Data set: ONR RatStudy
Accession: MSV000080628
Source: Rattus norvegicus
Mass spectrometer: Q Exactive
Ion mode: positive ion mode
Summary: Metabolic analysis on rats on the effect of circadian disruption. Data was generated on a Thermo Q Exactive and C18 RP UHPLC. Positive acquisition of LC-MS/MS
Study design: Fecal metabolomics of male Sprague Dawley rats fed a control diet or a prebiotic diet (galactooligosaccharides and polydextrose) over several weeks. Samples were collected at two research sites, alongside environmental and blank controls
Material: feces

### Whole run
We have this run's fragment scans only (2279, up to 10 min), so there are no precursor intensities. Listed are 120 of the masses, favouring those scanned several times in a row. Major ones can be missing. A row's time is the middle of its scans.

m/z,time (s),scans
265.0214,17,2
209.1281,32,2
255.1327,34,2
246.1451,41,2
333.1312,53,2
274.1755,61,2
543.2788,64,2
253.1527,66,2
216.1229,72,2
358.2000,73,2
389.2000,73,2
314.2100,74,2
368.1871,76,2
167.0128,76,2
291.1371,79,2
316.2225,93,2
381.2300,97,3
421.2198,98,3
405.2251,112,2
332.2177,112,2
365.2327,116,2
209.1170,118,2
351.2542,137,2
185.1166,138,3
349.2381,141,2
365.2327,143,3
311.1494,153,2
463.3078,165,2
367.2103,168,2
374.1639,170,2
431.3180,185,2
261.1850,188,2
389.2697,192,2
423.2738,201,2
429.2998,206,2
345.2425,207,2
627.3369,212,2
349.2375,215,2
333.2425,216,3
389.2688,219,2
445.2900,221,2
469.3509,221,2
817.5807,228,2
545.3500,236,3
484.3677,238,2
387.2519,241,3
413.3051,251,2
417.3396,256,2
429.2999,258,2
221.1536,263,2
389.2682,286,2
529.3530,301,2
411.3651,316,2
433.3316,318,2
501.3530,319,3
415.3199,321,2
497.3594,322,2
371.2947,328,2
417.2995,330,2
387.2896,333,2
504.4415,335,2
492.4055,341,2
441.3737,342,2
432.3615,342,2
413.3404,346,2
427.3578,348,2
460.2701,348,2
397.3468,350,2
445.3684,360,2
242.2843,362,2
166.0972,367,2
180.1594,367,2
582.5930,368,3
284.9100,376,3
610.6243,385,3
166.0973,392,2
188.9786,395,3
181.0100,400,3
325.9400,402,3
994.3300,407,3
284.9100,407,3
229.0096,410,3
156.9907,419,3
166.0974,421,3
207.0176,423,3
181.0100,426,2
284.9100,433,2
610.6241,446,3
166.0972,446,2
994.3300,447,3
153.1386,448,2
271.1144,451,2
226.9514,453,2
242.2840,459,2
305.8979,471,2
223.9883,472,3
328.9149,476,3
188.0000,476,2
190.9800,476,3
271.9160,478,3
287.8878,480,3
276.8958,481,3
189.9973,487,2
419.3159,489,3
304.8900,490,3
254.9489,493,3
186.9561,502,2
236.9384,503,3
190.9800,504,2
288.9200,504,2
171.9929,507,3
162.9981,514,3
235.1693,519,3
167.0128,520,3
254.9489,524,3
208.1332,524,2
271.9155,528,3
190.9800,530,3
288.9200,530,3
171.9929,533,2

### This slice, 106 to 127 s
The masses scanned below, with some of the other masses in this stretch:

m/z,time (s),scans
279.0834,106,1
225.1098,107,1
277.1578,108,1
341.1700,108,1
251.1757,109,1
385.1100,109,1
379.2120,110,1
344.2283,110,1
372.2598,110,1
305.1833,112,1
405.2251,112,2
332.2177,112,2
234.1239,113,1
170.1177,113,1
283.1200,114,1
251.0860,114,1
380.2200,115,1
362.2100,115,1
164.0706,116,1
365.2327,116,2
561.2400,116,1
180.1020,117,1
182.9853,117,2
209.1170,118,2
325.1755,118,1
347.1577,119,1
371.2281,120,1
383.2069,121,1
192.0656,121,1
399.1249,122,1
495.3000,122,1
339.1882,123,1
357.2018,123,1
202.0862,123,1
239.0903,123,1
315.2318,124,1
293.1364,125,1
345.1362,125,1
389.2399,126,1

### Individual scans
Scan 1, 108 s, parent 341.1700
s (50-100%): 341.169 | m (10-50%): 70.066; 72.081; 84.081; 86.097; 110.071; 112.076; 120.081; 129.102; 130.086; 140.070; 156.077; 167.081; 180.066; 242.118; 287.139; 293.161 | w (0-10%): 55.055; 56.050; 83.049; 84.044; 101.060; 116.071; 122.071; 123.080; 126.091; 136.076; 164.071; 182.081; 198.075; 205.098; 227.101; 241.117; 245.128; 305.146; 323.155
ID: Likely formula C16H24N2O6 ([M+H]+, ion C16H25N2O6+).
Annotated peaks: 341.169 C16H25N2O6+ precursor; 287.139 C16H19N2O3+; 245.128 C14H17N2O2+; 242.118 C15H16NO2+; 241.117 C11H17N2O4+; 205.098 C11H13N2O2+; 198.075 C9H12NO4+; 182.081 C9H12NO3+; 180.066 C9H10NO3+; 167.081 C8H11N2O2+; 164.071 C9H10NO2+; 140.070 C7H10NO2+; 136.076 C8H10NO+; 130.086 C6H12NO2+; 129.102 C6H13N2O+; 126.091 C7H12NO+; 123.080 C8H11O+; 120.081 C8H10N+; 116.071 C5H10NO2+; 112.076 C6H10NO+; 101.060 C5H9O2+; 86.097 C5H12N+; 84.081 C5H10N+; 84.044 C4H6NO+; 83.049 C5H7O+; 72.081 C4H10N+; 70.066 C4H8N+; 56.050 C3H6N+; 55.055 C4H7+

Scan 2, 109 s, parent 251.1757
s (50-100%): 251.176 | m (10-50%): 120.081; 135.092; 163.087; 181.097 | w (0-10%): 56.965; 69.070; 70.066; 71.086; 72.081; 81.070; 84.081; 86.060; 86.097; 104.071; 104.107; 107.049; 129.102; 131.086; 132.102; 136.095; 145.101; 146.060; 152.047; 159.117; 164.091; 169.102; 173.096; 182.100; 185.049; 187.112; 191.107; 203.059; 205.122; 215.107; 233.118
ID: Likely formula C14H22N2O2 ([M+H]+, ion C14H23N2O2+).
Annotated peaks: 251.176 C14H23N2O2+ precursor; 205.122 C13H17O2+; 191.107 C12H15O2+; 187.112 C13H15O+; 181.097 C9H13N2O2+; 173.096 C12H13O+; 169.102 C13H13+; 163.087 C9H11N2O+; 159.117 C12H15+; 145.101 C11H13+; 135.092 C8H11N2+; 132.102 C6H14NO2+; 131.086 C10H11+; 129.102 C6H13N2O+; 120.081 C8H10N+; 107.049 C7H7O+; 104.107 C5H14NO+; 104.071 C4H10NO2+; 86.097 C5H12N+; 86.060 C4H8NO+; 84.081 C5H10N+; 81.070 C6H9+; 72.081 C4H10N+; 71.086 C5H11+; 70.066 C4H8N+; 69.070 C5H9+

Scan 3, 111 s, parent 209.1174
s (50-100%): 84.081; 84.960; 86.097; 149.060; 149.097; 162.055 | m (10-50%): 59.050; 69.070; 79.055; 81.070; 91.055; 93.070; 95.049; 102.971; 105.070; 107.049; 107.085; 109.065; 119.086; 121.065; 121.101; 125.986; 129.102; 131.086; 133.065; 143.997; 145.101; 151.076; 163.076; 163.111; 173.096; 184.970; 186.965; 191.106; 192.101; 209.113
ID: Precursor loses H2O to 191.106, CH2O2 to 163.111, C2H4O2 to 149.097, CH2O2 + H2O to 145.101. Fragments with one fitting formula: 145.101 C11H13+, 131.086 C10H11+, 119.086 C9H11+, 107.085 C8H11+, 105.070 C8H9+, 93.070 C7H9+, 91.055 C7H7+, 86.097 C5H12N+, 84.081 C5H10N+, 81.070 C6H9+, 79.055 C6H7+, 69.070 C5H9+, 59.050 C3H7O+.

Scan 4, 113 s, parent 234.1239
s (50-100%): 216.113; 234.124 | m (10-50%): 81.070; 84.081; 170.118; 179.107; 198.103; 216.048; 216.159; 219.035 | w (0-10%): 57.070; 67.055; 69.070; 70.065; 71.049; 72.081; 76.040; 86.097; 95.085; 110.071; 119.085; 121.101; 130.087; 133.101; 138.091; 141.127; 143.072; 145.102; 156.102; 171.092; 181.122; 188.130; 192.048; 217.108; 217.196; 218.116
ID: Composition C12H16N3O2+; not identified further. A better scan would help confirm this.
Annotated peaks: 234.124 C12H16N3O2+ precursor; 216.113 C12H14N3O+; 198.103 C12H12N3+; 179.107 C11H15O2+; 171.092 C11H11N2+; 156.102 C8H14NO2+; 145.102 C11H13+; 138.091 C8H12NO+; 133.101 C10H13+; 130.087 C6H12NO2+; 119.085 C9H11+; 110.071 C5H8N3+; 95.085 C7H11+; 86.097 C5H12N+; 84.081 C5H10N+; 81.070 C6H9+; 76.040 C2H6NO2+; 72.081 C4H10N+; 71.049 C4H7O+; 70.065 C4H8N+; 69.070 C5H9+; 67.055 C5H7+; 57.070 C4H9+

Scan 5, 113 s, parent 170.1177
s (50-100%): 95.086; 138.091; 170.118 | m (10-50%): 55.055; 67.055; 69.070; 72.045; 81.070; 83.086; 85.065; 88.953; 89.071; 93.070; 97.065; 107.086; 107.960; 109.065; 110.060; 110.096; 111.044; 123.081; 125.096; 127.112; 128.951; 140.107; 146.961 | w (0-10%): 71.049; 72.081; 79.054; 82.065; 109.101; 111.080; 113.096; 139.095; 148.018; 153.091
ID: Likely formula C9H15NO2 ([M+H]+, ion C9H16NO2+).
Annotated peaks: 170.118 C9H16NO2+ precursor; 153.091 C9H13O2+; 140.107 C8H14NO+; 138.091 C8H12NO+; 127.112 C8H15O+; 125.096 C8H13O+; 123.081 C8H11O+; 113.096 C7H13O+; 111.080 C7H11O+; 111.044 C6H7O2+; 110.096 C7H12N+; 110.060 C6H8NO+; 109.101 C8H13+; 109.065 C7H9O+; 107.086 C8H11+; 97.065 C6H9O+; 95.086 C7H11+; 93.070 C7H9+; 85.065 C5H9O+; 83.086 C6H11+; 82.065 C5H8N+; 81.070 C6H9+; 79.054 C6H7+; 72.081 C4H10N+; 72.045 C3H6NO+; 71.049 C4H7O+; 69.070 C5H9+; 67.055 C5H7+; 55.055 C4H7+

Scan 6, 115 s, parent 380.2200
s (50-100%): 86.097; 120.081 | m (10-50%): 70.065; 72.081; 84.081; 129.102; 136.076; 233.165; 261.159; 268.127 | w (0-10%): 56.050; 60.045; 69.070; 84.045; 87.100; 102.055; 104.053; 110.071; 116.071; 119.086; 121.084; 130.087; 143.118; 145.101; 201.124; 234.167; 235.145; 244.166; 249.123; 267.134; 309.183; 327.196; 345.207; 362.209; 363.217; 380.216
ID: Likely formula C19H29N3O5 ([M+H]+, ion C19H30N3O5+).
Chance of each structure for C19H29N3O5 [M+H]+: Ile-Phe-Thr, CCC(C)C(N)C(=O)NC(Cc1ccccc1)C(=O)NC(C(=O)O)C(C)O 0.11; Leu-Phe-Thr, CC(C)CC(N)C(=O)NC(Cc1ccccc1)C(=O)NC(C(=O)O)C(C)O 0.10; not listed 0.79
Annotated peaks: 380.216 C19H30N3O5+ precursor; 362.209 C19H28N3O4+; 267.134 C13H19N2O4+; 261.159 C15H21N2O2+; 249.123 C13H17N2O3+; 235.145 C13H19N2O2+; 233.165 C14H21N2O+; 143.118 C7H15N2O+; 136.076 C8H10NO+; 129.102 C6H13N2O+; 120.081 C8H10N+; 116.071 C5H10NO2+; 110.071 C5H8N3+; 86.097 C5H12N+; 84.081 C5H10N+; 84.045 C4H6NO+; 72.081 C4H10N+; 70.065 C4H8N+; 60.045 C2H6NO+

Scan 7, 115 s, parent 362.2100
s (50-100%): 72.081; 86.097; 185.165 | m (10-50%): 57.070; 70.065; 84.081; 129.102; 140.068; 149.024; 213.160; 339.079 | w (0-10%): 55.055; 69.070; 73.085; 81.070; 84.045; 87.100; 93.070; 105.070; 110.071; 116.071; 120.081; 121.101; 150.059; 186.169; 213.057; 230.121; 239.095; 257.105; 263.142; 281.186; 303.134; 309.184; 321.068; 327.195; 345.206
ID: Elutes with scan 6, and the two masses fit one molecule, C19H29N3O5, as [M+H]+ there and [M+H-H2O]+ here. Going by this scan only: Likely formula C16H31N3O4S ([M+H]+, ion C16H32N3O4S+).
Chance of each structure for C16H31N3O4S [M+H]+: Ile-Val-Met, CCC(C)C(N)C(=O)NC(C(=O)NC(CCSC)C(=O)O)C(C)C 0.19; Leu-Val-Met, CSCCC(NC(=O)C(NC(=O)C(N)CC(C)C)C(C)C)C(=O)O 0.05; Val-Ile-Met, CCC(C)C(NC(=O)C(N)C(C)C)C(=O)NC(CCSC)C(=O)O 0.04; not listed 0.72
Annotated peaks: 309.184 C13H29N2O4S+; 281.186 C15H25N2O3+; 263.142 C11H23N2O3S+; 213.160 C11H21N2O2+; 185.165 C10H21N2O+; 150.059 C5H12NO2S+; 149.024 C8H5O3+; 129.102 C6H13N2O+; 120.081 C8H10N+; 116.071 C5H10NO2+; 93.070 C7H9+; 86.097 C5H12N+; 84.081 C5H10N+; 81.070 C6H9+; 72.081 C4H10N+; 70.065 C4H8N+; 69.070 C5H9+; 57.070 C4H9+; 55.055 C4H7+

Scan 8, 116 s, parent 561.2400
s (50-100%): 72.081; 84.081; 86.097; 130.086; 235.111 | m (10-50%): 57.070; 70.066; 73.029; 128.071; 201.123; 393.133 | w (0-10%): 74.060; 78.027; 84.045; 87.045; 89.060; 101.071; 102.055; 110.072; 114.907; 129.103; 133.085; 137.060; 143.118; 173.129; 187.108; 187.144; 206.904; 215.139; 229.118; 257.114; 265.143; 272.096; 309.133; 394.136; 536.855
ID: Ion C32H34FN2O6+; neutral C32H33FN2O6, RDBE 17; structure open.
Annotated peaks: 393.133 C23H21O6+; 309.133 C16H21O6+; 215.139 C10H19N2O3+; 201.123 C9H17N2O3+; 187.144 C9H19N2O2+; 187.108 C8H15N2O3+; 173.129 C8H17N2O2+; 143.118 C7H15N2O+; 130.086 C6H12NO2+; 129.103 C6H13N2O+; 128.071 C6H10NO2+; 102.055 C4H8NO2+; 101.071 C4H9N2O+; 87.045 C4H7O2+; 86.097 C5H12N+; 84.081 C5H10N+; 84.045 C4H6NO+; 74.060 C3H8NO+; 73.029 C3H5O2+; 72.081 C4H10N+; 70.066 C4H8N+; 57.070 C4H9+

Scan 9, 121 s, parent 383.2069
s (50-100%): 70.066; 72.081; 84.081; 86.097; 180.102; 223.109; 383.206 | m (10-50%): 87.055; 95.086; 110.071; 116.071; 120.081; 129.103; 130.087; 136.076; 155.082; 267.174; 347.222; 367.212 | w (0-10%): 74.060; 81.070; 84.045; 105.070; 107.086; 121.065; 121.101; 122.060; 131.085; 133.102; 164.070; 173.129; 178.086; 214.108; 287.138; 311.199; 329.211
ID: Fragments with one fitting formula: 133.102 C10H13+, 131.085 C10H11+, 120.081 C8H10N+, 116.071 C5H10NO2+, 107.086 C8H11+, 105.070 C8H9+, 95.086 C7H11+, 87.055 C3H7N2O+, 86.097 C5H12N+, 84.081 C5H10N+, 84.045 C4H6NO+, 81.070 C6H9+, 74.060 C3H8NO+, 72.081 C4H10N+, 70.066 C4H8N+. Formula candidates: C21H27N4O3+ 0.15.

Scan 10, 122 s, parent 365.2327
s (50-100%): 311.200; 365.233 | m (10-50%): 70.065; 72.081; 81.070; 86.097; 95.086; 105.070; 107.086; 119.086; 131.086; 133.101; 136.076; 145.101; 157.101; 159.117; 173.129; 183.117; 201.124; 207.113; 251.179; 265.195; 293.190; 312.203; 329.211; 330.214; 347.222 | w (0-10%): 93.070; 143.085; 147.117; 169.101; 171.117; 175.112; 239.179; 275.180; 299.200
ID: Precursor loses H2O to 347.222, 2 H2O to 329.211, 3 H2O to 311.200. Fragments with one fitting formula: 171.117 C13H15+, 169.101 C13H13+, 159.117 C12H15+, 157.101 C12H13+, 147.117 C11H15+, 145.101 C11H13+, 143.085 C11H11+, 133.101 C10H13+, 131.086 C10H11+, 119.086 C9H11+, 107.086 C8H11+, 105.070 C8H9+, 95.086 C7H11+, 93.070 C7H9+, 86.097 C5H12N+, 81.070 C6H9+, 72.081 C4H10N+, 70.065 C4H8N+.

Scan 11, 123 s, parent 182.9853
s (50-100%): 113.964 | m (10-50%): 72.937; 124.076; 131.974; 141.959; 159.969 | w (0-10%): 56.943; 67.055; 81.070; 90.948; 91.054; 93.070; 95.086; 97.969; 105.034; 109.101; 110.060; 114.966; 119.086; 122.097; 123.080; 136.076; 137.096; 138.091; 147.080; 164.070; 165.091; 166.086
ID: Reads as inorganic or metal-containing ion.

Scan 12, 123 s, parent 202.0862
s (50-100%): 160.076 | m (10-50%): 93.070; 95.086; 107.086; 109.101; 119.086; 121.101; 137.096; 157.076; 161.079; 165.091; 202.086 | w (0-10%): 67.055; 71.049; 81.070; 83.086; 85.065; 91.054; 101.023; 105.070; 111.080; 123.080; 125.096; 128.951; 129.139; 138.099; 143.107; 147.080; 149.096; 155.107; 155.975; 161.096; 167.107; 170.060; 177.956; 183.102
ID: Best ion formula, uncertain: C12H12NO2+.
Chance of each structure for C12H13NO3 [M+H-H2O]+: COC(=O)C(O)Cc1c[nH]c2ccccc12 0.10; not listed 0.90
Annotated peaks: 202.086 C12H12NO2+ precursor; 170.060 C11H8NO+; 160.076 C10H10NO+; 147.080 C10H11O+; 119.086 C9H11+; 105.070 C8H9+; 93.070 C7H9+; 91.054 C7H7+; 81.070 C6H9+; 71.049 C4H7O+; 67.055 C5H7+

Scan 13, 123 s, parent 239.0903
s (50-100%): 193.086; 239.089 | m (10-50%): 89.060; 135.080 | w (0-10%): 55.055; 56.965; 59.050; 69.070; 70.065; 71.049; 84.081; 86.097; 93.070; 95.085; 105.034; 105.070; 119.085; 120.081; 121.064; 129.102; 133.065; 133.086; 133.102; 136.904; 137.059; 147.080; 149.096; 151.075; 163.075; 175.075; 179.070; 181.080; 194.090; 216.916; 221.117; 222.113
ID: Precursor loses CH2O2 to 193.086, CH2O2 + H2O to 175.075. Fragments with one fitting formula: 120.081 C8H10N+, 119.085 C9H11+, 105.070 C8H9+, 93.070 C7H9+, 89.060 C4H9O2+, 86.097 C5H12N+, 84.081 C5H10N+, 70.065 C4H8N+, 59.050 C3H7O+.

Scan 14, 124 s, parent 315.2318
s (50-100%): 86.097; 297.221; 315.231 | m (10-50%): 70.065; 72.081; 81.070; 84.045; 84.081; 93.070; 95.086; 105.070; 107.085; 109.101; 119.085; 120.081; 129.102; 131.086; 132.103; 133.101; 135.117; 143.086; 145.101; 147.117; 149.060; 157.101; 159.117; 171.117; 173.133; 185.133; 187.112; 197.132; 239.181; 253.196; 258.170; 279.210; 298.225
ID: Precursor loses H2O to 297.221, 2 H2O to 279.210. Fragments with one fitting formula: 173.133 C13H17+, 171.117 C13H15+, 159.117 C12H15+, 157.101 C12H13+, 147.117 C11H15+, 145.101 C11H13+, 143.086 C11H11+, 135.117 C10H15+, 133.101 C10H13+, 131.086 C10H11+, 119.085 C9H11+, 109.101 C8H13+, 107.085 C8H11+, 105.070 C8H9+, 95.086 C7H11+, 93.070 C7H9+, 86.097 C5H12N+, 84.081 C5H10N+, 84.045 C4H6NO+, 81.070 C6H9+, 72.081 C4H10N+, 70.065 C4H8N+.

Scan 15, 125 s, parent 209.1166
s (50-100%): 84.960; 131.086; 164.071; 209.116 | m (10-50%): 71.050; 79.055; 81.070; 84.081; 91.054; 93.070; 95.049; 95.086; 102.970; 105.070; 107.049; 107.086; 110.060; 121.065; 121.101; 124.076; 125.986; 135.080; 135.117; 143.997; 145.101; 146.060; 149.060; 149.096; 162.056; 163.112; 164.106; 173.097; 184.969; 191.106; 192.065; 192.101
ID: Precursor loses H2O to 191.106, CH2O2 to 163.112, C2H4O2 to 149.096, CH2O2 + H2O to 145.101. Fragments with one fitting formula: 145.101 C11H13+, 135.117 C10H15+, 131.086 C10H11+, 107.086 C8H11+, 105.070 C8H9+, 95.086 C7H11+, 93.070 C7H9+, 91.054 C7H7+, 84.081 C5H10N+, 81.070 C6H9+, 79.055 C6H7+.

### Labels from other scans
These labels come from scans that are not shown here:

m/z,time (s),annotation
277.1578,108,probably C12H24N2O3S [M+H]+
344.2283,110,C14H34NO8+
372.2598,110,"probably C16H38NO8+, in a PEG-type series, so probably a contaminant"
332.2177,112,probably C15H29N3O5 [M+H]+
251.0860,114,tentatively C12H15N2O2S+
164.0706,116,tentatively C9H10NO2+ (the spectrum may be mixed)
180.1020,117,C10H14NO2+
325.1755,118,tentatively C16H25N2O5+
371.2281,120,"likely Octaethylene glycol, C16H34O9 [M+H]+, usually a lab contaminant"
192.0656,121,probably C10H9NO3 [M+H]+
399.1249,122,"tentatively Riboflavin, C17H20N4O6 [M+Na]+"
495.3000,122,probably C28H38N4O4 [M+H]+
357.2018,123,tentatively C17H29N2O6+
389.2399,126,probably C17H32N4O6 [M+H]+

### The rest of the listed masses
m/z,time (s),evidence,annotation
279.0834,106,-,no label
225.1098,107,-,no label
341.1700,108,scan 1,probably C16H24N2O6 [M+H]+
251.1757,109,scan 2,probably C14H22N2O2 [M+H]+
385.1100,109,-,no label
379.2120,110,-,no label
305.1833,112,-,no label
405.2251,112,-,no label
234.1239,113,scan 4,probably C12H16N3O2+
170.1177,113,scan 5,probably C9H15NO2 [M+H]+
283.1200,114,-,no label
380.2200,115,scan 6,probably C19H29N3O5 [M+H]+
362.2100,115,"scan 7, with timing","probably C16H31N3O4S [M+H]+, though it may just be [M+H-H2O]+ of the molecule that gives 380.2200 (C19H29N3O5)"
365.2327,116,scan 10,no label
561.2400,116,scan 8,C32H34FN2O6+
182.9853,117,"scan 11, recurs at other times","probably an inorganic or metal-containing ion (perhaps background, or a peak's tail)"
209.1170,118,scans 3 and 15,no label
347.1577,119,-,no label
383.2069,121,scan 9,no label
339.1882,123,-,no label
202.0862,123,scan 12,tentatively C12H12NO2+
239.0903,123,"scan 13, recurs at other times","no label (perhaps background, or a peak's tail)"
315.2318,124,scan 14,no label
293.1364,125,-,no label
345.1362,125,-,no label